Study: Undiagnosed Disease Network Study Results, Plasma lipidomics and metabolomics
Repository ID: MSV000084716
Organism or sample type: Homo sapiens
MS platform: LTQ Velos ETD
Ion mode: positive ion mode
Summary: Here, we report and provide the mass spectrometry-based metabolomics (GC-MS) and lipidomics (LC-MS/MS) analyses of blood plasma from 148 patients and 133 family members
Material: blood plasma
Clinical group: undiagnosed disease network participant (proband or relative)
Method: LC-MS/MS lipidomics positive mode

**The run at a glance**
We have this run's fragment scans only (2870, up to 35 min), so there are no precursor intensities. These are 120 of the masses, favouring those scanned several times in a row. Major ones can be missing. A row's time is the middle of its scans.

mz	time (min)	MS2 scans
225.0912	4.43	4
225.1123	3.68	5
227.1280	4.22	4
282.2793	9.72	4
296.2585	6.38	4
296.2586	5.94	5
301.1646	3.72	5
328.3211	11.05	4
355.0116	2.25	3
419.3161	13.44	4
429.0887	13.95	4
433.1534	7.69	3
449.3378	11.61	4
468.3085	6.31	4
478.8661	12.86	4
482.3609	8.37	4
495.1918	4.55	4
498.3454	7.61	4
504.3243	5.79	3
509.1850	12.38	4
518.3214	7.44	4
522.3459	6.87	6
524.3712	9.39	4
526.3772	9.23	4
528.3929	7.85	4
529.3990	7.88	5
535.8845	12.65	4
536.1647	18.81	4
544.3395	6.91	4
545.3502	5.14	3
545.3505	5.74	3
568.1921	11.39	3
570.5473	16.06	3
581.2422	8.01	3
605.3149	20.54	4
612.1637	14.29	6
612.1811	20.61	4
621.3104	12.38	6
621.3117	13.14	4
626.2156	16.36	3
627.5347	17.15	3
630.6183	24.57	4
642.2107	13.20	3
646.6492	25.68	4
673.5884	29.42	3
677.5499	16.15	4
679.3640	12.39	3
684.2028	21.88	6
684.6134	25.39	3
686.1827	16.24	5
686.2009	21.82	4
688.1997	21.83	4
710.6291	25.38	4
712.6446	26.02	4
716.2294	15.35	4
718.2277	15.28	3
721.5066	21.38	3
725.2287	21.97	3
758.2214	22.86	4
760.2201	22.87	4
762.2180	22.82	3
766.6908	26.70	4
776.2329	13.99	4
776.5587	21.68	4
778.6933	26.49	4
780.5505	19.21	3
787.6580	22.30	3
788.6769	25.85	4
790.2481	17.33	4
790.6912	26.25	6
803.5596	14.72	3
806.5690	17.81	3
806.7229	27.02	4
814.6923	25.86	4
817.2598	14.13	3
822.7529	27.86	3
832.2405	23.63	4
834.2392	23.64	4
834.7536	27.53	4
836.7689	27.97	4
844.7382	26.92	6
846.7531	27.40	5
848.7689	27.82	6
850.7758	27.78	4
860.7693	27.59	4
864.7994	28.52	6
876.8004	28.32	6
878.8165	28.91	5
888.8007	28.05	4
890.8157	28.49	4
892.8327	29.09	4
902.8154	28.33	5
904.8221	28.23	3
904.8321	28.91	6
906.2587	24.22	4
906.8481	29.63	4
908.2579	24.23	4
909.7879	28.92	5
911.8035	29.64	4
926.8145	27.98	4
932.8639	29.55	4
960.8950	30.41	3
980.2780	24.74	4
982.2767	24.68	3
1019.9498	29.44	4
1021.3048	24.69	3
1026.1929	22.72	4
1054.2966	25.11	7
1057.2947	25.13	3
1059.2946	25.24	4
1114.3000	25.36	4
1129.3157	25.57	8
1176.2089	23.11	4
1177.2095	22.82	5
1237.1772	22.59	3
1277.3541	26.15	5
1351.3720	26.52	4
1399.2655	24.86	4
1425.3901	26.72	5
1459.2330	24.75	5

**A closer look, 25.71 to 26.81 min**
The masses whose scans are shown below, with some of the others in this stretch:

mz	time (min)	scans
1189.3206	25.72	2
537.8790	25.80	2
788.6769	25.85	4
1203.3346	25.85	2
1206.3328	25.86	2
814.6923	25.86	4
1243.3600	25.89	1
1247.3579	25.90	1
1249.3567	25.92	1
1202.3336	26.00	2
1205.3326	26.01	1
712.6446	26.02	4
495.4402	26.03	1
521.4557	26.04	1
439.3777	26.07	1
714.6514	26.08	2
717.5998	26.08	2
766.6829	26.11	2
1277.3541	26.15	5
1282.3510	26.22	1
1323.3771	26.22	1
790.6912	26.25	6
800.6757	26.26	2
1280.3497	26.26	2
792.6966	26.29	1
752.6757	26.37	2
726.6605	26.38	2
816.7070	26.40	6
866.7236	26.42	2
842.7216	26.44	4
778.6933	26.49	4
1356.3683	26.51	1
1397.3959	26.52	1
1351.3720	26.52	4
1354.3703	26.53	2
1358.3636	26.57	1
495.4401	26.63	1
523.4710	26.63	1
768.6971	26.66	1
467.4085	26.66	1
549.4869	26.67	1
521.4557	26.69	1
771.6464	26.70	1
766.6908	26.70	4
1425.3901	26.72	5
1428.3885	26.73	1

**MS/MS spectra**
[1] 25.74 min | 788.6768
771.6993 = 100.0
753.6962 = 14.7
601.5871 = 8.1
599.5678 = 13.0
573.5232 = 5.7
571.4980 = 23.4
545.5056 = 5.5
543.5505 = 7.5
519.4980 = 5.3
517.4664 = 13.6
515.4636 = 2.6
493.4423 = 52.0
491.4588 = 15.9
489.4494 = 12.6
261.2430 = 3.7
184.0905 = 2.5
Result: Ion formula C49H90NO6+; adduct and structure open. This scan alone may not settle the call.

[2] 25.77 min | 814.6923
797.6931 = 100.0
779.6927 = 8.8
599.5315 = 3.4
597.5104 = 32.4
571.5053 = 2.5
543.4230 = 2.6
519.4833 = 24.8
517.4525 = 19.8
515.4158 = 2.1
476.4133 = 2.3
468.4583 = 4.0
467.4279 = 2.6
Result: Ion formula C51H92NO6+; adduct and structure open. This scan alone may not settle the call.

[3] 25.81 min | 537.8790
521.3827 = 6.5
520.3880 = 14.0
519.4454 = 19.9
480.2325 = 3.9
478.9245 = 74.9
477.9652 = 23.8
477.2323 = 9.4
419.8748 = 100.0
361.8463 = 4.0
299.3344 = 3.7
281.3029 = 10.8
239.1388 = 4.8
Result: Reads as inorganic or metal-containing ion. (p = 0.80)

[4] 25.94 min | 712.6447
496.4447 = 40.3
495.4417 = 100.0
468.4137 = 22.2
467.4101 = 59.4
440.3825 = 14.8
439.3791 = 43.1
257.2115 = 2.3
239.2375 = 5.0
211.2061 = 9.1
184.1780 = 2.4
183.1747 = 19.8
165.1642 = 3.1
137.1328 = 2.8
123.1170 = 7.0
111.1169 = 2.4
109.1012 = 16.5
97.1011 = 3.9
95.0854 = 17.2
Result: triacylglycerol; TG 40:0; C43H82O6; [M+NH4]+.
Fragment ions: 95.0854 C7H11+ | 109.1012 C8H13+ | 123.1170 C9H15+ | 183.1747 C12H23O+ | 211.2061 C14H27O+ | 239.2375 C16H31O+ | 439.3791 C27H51O4+ | 467.4101 C29H55O4+ | 495.4417 C31H59O4+

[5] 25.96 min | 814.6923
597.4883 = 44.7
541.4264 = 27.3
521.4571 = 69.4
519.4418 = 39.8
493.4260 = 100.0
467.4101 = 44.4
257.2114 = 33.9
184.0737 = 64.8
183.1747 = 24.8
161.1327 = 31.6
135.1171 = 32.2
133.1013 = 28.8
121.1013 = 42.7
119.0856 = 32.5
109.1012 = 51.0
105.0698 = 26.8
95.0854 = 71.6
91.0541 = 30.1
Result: triacylglycerol; TG 48:5; C51H88O6; [M+NH4]+.
Fragment ions: 91.0541 C7H7+ | 95.0854 C7H11+ | 105.0698 C8H9+ | 109.1012 C8H13+ | 119.0856 C9H11+ | 121.1013 C9H13+ | 133.1013 C10H13+ | 135.1171 C10H15+ | 161.1327 C12H17+ | 183.1747 C12H23O+ | 257.2114 C15H29O3+ | 467.4101 C29H55O4+ | 493.4260 C31H57O4+ | 519.4418 C33H59O4+ | 521.4571 C33H61O4+ | 541.4264 C35H57O4+ | 597.4883 C39H65O4+

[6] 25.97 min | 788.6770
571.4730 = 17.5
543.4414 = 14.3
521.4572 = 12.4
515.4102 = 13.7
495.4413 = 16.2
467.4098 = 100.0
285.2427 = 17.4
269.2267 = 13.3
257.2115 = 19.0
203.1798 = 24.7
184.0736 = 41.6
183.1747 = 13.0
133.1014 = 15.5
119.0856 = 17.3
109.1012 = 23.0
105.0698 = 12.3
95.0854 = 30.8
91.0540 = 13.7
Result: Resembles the [M+NH4]+ spectrum of TG 50:5 (m/z 842.7232); the precursor differs by -C4H6. Ion C49H90NO6+, neutral C49H86O6.
Fragment ions: 91.0540 C7H7+ | 95.0854 C7H11+ | 105.0698 C8H9+ | 109.1012 C8H13+ | 119.0856 C9H11+ | 133.1014 C10H13+ | 183.1747 C12H23O+ | 203.1798 C15H23+ | 257.2115 C15H29O3+ | 269.2267 C20H29+ | 285.2427 C17H33O3+ | 467.4098 C29H55O4+ | 495.4413 C31H59O4+ | 515.4102 C33H55O4+ | 521.4572 C33H61O4+ | 543.4414 C35H59O4+ | 571.4730 C37H63O4+

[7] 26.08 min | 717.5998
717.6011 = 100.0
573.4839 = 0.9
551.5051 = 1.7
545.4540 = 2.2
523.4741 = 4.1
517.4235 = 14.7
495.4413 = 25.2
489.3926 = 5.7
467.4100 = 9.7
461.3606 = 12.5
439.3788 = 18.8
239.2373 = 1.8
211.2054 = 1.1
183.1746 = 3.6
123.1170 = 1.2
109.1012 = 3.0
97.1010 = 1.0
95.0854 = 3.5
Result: Appears at about the same time as scan 4, and together they fit one molecule, C43H82O6, as [M+NH4]+ there and [M+Na]+ here. The ion is then C43H82NaO6+.
Fragment ions: 95.0854 C7H11+ | 97.1010 C7H13+ | 109.1012 C8H13+ | 123.1170 C9H15+ | 183.1746 C12H23O+ | 211.2054 C14H27O+ | 239.2373 C16H31O+ | 439.3788 C27H51O4+ | 461.3606 C27H50NaO4+ | 467.4100 C29H55O4+ | 489.3926 C29H54NaO4+ | 495.4413 C31H59O4+ | 517.4235 C31H58NaO4+ | 523.4741 C33H63O4+ | 545.4540 C33H62NaO4+ | 551.5051 C35H67O4+ | 717.6011 C43H82NaO6+ precursor

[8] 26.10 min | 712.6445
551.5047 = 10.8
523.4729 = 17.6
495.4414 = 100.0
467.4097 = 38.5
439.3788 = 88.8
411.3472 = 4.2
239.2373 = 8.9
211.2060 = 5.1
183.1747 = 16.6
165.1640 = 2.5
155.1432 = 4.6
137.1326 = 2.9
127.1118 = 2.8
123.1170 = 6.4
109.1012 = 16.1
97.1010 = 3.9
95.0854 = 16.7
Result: triacylglycerol; TG 40:0; C43H82O6; [M+NH4]+.
Fragment ions: 95.0854 C7H11+ | 109.1012 C8H13+ | 123.1170 C9H15+ | 155.1432 C10H19O+ | 183.1747 C12H23O+ | 211.2060 C14H27O+ | 239.2373 C16H31O+ | 411.3472 C25H47O4+ | 439.3788 C27H51O4+ | 467.4097 C29H55O4+ | 495.4414 C31H59O4+ | 523.4729 C33H63O4+ | 551.5047 C35H67O4+

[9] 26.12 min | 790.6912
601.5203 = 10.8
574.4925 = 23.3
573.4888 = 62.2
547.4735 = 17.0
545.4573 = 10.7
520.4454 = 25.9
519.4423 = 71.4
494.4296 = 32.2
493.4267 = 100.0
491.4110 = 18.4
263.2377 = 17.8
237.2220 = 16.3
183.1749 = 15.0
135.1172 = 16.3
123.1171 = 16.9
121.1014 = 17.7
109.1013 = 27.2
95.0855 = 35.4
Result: Lipid: TG 46:3 (C49H88O6, [M+NH4]+). Only the total of carbons and double bonds is known.
Fragment ions: 95.0855 C7H11+ | 109.1013 C8H13+ | 121.1014 C9H13+ | 123.1171 C9H15+ | 135.1172 C10H15+ | 183.1749 C12H23O+ | 237.2220 C16H29O+ | 263.2377 C18H31O+ | 491.4110 C31H55O4+ | 493.4267 C31H57O4+ | 519.4423 C33H59O4+ | 545.4573 C35H61O4+ | 547.4735 C35H63O4+ | 573.4888 C37H65O4+ | 601.5203 C39H69O4+

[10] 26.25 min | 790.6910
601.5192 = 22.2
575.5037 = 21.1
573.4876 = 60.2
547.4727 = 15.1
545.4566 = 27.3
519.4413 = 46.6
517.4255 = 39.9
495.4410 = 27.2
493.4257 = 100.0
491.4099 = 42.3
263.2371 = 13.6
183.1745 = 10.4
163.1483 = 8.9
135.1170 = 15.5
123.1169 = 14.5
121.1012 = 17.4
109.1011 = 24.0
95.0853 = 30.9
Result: triacylglycerol; TG 46:3; C49H88O6; [M+NH4]+.
Fragment ions: 95.0853 C7H11+ | 109.1011 C8H13+ | 121.1012 C9H13+ | 123.1169 C9H15+ | 135.1170 C10H15+ | 163.1483 C12H19+ | 183.1745 C12H23O+ | 263.2371 C18H31O+ | 491.4099 C31H55O4+ | 493.4257 C31H57O4+ | 495.4410 C31H59O4+ | 517.4255 C33H57O4+ | 519.4413 C33H59O4+ | 545.4566 C35H61O4+ | 547.4727 C35H63O4+ | 573.4876 C37H65O4+ | 575.5037 C37H67O4+ | 601.5192 C39H69O4+

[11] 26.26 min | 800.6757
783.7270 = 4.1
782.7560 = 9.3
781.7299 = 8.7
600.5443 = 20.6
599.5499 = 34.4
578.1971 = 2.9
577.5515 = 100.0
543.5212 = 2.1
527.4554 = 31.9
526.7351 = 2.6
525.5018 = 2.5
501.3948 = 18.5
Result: Best ion formula, uncertain: C50H90NO6+. This scan alone may not settle the call.

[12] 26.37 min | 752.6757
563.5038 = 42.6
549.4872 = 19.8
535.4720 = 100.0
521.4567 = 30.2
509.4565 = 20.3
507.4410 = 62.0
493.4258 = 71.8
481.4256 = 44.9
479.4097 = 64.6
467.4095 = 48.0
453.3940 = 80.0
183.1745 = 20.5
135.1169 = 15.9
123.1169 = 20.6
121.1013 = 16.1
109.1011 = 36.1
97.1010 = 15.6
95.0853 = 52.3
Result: Lipid: TG 43:1 (C46H86O6, [M+NH4]+).
Fragment ions: 95.0853 C7H11+ | 97.1010 C7H13+ | 109.1011 C8H13+ | 121.1013 C9H13+ | 123.1169 C9H15+ | 135.1169 C10H15+ | 183.1745 C12H23O+ | 453.3940 C28H53O4+ | 467.4095 C29H55O4+ | 479.4097 C30H55O4+ | 481.4256 C30H57O4+ | 493.4258 C31H57O4+ | 507.4410 C32H59O4+ | 509.4565 C32H61O4+ | 521.4567 C33H61O4+ | 535.4720 C34H63O4+ | 549.4872 C35H65O4+ | 563.5038 C36H67O4+

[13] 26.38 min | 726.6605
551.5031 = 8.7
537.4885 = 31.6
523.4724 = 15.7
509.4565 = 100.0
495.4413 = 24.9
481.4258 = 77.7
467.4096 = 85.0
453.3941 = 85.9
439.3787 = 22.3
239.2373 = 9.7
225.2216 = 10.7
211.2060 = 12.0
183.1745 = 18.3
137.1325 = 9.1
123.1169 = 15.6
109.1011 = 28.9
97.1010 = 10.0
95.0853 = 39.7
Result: Lipid: TG 41:0 (C44H84O6, [M+NH4]+).
Fragment ions: 95.0853 C7H11+ | 97.1010 C7H13+ | 109.1011 C8H13+ | 123.1169 C9H15+ | 137.1325 C10H17+ | 183.1745 C12H23O+ | 211.2060 C14H27O+ | 225.2216 C15H29O+ | 239.2373 C16H31O+ | 439.3787 C27H51O4+ | 453.3941 C28H53O4+ | 467.4096 C29H55O4+ | 481.4258 C30H57O4+ | 495.4413 C31H59O4+ | 509.4565 C32H61O4+ | 523.4724 C33H63O4+ | 537.4885 C34H65O4+ | 551.5031 C35H67O4+

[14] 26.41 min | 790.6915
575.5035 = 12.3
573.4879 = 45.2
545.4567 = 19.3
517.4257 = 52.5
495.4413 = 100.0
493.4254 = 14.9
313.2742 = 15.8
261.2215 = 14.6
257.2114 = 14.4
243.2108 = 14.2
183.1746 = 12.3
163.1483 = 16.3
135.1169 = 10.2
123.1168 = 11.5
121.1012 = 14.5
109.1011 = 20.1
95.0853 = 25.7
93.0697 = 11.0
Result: [M+NH4]+ of TG 46:3, C49H88O6 (rule-based lipid annotation).
Fragment ions: 93.0697 C7H9+ | 95.0853 C7H11+ | 109.1011 C8H13+ | 121.1012 C9H13+ | 123.1168 C9H15+ | 135.1169 C10H15+ | 163.1483 C12H19+ | 183.1746 C12H23O+ | 243.2108 C18H27+ | 257.2114 C15H29O3+ | 261.2215 C18H29O+ | 313.2742 C19H37O3+ | 493.4254 C31H57O4+ | 495.4413 C31H59O4+ | 517.4257 C33H57O4+ | 545.4567 C35H61O4+ | 573.4879 C37H65O4+ | 575.5035 C37H67O4+

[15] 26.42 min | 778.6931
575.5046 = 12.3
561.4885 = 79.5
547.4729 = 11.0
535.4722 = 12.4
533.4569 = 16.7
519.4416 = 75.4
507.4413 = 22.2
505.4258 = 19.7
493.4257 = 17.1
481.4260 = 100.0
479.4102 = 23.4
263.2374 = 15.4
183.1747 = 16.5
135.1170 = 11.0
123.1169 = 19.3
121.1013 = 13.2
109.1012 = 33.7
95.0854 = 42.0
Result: Level 3: TG 45:2 | C48H88O6 | [M+NH4]+. Only the total of carbons and double bonds is known.
Fragment ions: 95.0854 C7H11+ | 109.1012 C8H13+ | 121.1013 C9H13+ | 123.1169 C9H15+ | 135.1170 C10H15+ | 183.1747 C12H23O+ | 263.2374 C18H31O+ | 479.4102 C30H55O4+ | 481.4260 C30H57O4+ | 493.4257 C31H57O4+ | 505.4258 C32H57O4+ | 507.4413 C32H59O4+ | 519.4416 C33H59O4+ | 533.4569 C34H61O4+ | 535.4722 C34H63O4+ | 547.4729 C35H63O4+ | 561.4885 C36H65O4+ | 575.5046 C37H67O4+

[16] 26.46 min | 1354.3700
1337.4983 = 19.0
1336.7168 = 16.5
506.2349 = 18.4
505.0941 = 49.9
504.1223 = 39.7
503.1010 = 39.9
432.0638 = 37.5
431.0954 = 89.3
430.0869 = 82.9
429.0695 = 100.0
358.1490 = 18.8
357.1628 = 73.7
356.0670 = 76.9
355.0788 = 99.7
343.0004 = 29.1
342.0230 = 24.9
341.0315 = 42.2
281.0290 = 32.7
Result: Reads as siloxane background ion. This scan alone may not settle the call. (p = 0.93)

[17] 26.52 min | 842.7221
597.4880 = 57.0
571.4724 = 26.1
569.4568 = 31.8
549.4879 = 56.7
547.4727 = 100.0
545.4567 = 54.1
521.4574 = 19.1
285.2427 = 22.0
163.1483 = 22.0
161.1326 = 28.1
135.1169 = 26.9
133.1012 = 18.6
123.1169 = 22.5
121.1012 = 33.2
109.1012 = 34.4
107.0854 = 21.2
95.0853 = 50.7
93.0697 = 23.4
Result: [M+NH4]+ of TG 50:5, C53H92O6 (rule-based lipid annotation).
Fragment ions: 93.0697 C7H9+ | 95.0853 C7H11+ | 107.0854 C8H11+ | 109.1012 C8H13+ | 121.1012 C9H13+ | 123.1169 C9H15+ | 133.1012 C10H13+ | 135.1169 C10H15+ | 161.1326 C12H17+ | 163.1483 C12H19+ | 285.2427 C17H33O3+ | 521.4574 C33H61O4+ | 545.4567 C35H61O4+ | 547.4727 C35H63O4+ | 549.4879 C35H65O4+ | 569.4568 C37H61O4+ | 571.4724 C37H63O4+ | 597.4880 C39H65O4+

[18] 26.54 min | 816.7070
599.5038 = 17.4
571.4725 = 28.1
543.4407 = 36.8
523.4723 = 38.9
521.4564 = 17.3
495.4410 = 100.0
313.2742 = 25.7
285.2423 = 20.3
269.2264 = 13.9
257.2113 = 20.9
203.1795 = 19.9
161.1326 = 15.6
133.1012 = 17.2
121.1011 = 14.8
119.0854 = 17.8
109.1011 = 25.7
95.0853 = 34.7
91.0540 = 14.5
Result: triacylglycerol; TG 48:4; C51H90O6; [M+NH4]+.
Fragment ions: 91.0540 C7H7+ | 95.0853 C7H11+ | 109.1011 C8H13+ | 119.0854 C9H11+ | 121.1011 C9H13+ | 133.1012 C10H13+ | 161.1326 C12H17+ | 203.1795 C15H23+ | 257.2113 C15H29O3+ | 269.2264 C20H29+ | 285.2423 C17H33O3+ | 313.2742 C19H37O3+ | 495.4410 C31H59O4+ | 521.4564 C33H61O4+ | 523.4723 C33H63O4+ | 543.4407 C35H59O4+ | 571.4725 C37H63O4+ | 599.5038 C39H67O4+

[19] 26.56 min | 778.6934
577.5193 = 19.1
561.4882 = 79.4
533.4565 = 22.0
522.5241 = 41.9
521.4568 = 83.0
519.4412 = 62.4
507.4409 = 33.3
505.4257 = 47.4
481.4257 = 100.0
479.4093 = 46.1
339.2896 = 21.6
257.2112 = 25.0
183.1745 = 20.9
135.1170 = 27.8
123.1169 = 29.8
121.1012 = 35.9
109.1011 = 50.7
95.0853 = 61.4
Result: Ion formula C48H92NO6+; adduct and structure open. (p = 0.99). Class: Glycerolipids.
Fragment ions: 95.0853 C7H11+ | 109.1011 C8H13+ | 121.1012 C9H13+ | 123.1169 C9H15+ | 135.1170 C10H15+ | 183.1745 C12H23O+ | 257.2112 C15H29O3+ | 339.2896 C21H39O3+ | 479.4093 C30H55O4+ | 481.4257 C30H57O4+ | 505.4257 C32H57O4+ | 507.4409 C32H59O4+ | 519.4412 C33H59O4+ | 521.4568 C33H61O4+ | 522.5241 C34H68NO2+ | 533.4565 C34H61O4+ | 561.4882 C36H65O4+ | 577.5193 C37H69O4+

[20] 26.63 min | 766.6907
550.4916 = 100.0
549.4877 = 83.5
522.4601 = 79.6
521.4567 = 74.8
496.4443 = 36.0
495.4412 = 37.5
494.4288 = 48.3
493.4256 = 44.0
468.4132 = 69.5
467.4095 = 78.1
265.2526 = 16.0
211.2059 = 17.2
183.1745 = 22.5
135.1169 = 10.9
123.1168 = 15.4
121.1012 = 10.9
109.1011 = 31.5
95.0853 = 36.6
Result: Level 3: TG 44:1 | C47H88O6 | [M+NH4]+.
Fragment ions: 95.0853 C7H11+ | 109.1011 C8H13+ | 121.1012 C9H13+ | 123.1168 C9H15+ | 135.1169 C10H15+ | 183.1745 C12H23O+ | 211.2059 C14H27O+ | 265.2526 C18H33O+ | 467.4095 C29H55O4+ | 493.4256 C31H57O4+ | 495.4412 C31H59O4+ | 521.4567 C33H61O4+ | 549.4877 C35H65O4+

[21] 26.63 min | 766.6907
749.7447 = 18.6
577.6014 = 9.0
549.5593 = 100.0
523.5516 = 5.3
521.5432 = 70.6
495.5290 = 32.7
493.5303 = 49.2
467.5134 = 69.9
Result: Best ion formula, uncertain: C47H92NO6+. This scan alone may not settle the call.

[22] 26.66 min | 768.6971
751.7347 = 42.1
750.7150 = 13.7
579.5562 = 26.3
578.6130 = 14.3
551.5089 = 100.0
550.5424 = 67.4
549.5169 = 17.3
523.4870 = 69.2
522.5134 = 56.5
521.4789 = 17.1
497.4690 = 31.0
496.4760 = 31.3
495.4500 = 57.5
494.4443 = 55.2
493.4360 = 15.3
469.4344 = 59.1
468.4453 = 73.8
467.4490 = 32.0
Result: Best ion formula, uncertain: C47H92NO6+. The selected precursor is its M+2 isotope peak.

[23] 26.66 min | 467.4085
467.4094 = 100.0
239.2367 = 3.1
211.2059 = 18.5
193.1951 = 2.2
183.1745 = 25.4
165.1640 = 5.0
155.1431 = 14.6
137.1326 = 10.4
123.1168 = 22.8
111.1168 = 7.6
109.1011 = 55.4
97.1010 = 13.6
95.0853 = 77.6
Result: Best ion formula, uncertain: C29H55O4+. (p = 0.66). Class: Glycerolipids.
Fragment ions: 95.0853 C7H11+ | 97.1010 C7H13+ | 109.1011 C8H13+ | 111.1168 C8H15+ | 123.1168 C9H15+ | 137.1326 C10H17+ | 155.1431 C10H19O+ | 165.1640 C12H21+ | 183.1745 C12H23O+ | 211.2059 C14H27O+ | 239.2367 C16H31O+ | 467.4094 C29H55O4+ precursor

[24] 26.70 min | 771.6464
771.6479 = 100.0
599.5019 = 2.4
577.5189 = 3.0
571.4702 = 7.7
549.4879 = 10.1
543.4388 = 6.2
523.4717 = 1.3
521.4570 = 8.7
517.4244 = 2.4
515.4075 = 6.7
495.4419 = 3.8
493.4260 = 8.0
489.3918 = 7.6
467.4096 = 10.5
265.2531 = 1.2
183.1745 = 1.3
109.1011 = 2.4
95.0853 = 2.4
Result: Appears at about the same time as scan 20, and together they fit one molecule, C47H88O6, as [M+NH4]+ there and [M+Na]+ here. So this ion is probably C47H88NaO6+.
Fragment ions: 95.0853 C7H11+ | 109.1011 C8H13+ | 183.1745 C12H23O+ | 265.2531 C18H33O+ | 467.4096 C29H55O4+ | 493.4260 C31H57O4+ | 495.4419 C31H59O4+ | 515.4075 C31H56NaO4+ | 521.4570 C33H61O4+ | 543.4388 C33H60NaO4+ | 571.4702 C35H64NaO4+ | 599.5019 C37H68NaO4+ | 771.6479 C47H88NaO6+ precursor

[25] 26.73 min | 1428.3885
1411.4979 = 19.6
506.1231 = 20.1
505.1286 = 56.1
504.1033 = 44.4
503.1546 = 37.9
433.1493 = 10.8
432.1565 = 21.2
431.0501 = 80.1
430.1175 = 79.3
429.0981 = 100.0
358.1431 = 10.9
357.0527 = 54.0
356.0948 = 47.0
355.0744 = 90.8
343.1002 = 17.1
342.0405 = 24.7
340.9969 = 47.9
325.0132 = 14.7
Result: Reads as siloxane background ion. This scan alone may not settle the call. (p = 0.93)

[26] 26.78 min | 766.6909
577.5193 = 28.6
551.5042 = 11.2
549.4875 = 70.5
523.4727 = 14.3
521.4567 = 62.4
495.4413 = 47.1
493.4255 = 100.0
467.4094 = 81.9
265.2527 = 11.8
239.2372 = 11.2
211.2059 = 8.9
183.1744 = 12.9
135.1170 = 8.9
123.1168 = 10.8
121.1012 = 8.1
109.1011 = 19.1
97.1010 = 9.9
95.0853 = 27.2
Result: Lipid: TG 44:1 (C47H88O6, [M+NH4]+).
Fragment ions: 95.0853 C7H11+ | 97.1010 C7H13+ | 109.1011 C8H13+ | 121.1012 C9H13+ | 123.1168 C9H15+ | 135.1170 C10H15+ | 183.1744 C12H23O+ | 211.2059 C14H27O+ | 239.2372 C16H31O+ | 265.2527 C18H33O+ | 467.4094 C29H55O4+ | 493.4255 C31H57O4+ | 495.4413 C31H59O4+ | 521.4567 C33H61O4+ | 523.4727 C33H63O4+ | 549.4875 C35H65O4+ | 551.5042 C35H67O4+ | 577.5193 C37H69O4+

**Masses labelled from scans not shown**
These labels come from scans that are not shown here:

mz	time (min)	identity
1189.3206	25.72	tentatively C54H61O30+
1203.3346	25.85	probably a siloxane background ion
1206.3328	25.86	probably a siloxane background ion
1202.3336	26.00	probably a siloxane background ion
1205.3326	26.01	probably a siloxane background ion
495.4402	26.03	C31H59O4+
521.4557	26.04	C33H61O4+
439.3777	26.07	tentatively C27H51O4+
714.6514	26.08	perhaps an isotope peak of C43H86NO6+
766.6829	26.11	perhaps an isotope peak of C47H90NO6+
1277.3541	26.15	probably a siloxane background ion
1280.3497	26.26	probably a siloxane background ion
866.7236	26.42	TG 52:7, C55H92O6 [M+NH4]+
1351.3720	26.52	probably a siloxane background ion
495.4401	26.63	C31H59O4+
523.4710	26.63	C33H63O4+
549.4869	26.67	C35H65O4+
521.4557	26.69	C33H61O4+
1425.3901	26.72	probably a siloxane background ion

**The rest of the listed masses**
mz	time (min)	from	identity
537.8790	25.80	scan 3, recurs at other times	probably an inorganic or metal-containing ion (perhaps background, or a peak's tail)
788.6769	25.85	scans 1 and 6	probably C49H86O6 [M+NH4]+
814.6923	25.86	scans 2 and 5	TG 48:5, C51H88O6 [M+NH4]+
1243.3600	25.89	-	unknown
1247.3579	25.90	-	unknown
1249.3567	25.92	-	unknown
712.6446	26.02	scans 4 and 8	TG 40:0, C43H82O6 [M+NH4]+
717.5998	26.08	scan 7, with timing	probably [M+Na]+ of the molecule that gives 712.6446 (TG 40:0)
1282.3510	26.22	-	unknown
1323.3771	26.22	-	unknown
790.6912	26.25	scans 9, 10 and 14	TG 46:3, C49H88O6 [M+NH4]+
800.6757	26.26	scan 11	tentatively C50H90NO6+
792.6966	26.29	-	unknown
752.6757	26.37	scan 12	TG 43:1, C46H86O6 [M+NH4]+
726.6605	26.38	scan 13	TG 41:0, C44H84O6 [M+NH4]+
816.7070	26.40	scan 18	TG 48:4, C51H90O6 [M+NH4]+
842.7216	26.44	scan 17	TG 50:5, C53H92O6 [M+NH4]+
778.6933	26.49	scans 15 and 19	TG 45:2, C48H88O6 [M+NH4]+
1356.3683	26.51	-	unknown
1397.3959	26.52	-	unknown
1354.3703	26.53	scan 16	probably a siloxane background ion
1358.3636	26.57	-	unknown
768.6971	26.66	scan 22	perhaps an isotope peak of C47H92NO6+
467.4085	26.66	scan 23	tentatively C29H55O4+
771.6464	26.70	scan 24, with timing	probably [M+Na]+ of the molecule that gives 766.6908 (TG 44:1)
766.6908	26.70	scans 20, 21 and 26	TG 44:1, C47H88O6 [M+NH4]+
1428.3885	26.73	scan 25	probably a siloxane background ion

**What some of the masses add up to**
- At 26.02 min, 2 masses probably come from one molecule, TG 40:0 (C43H82O6): 712.6446 [M+NH4]+ and 717.5998 [M+Na]+.
- At 26.70 min, 2 masses probably come from one molecule, TG 44:1 (C47H88O6): 766.6908 [M+NH4]+ and 771.6464 [M+Na]+.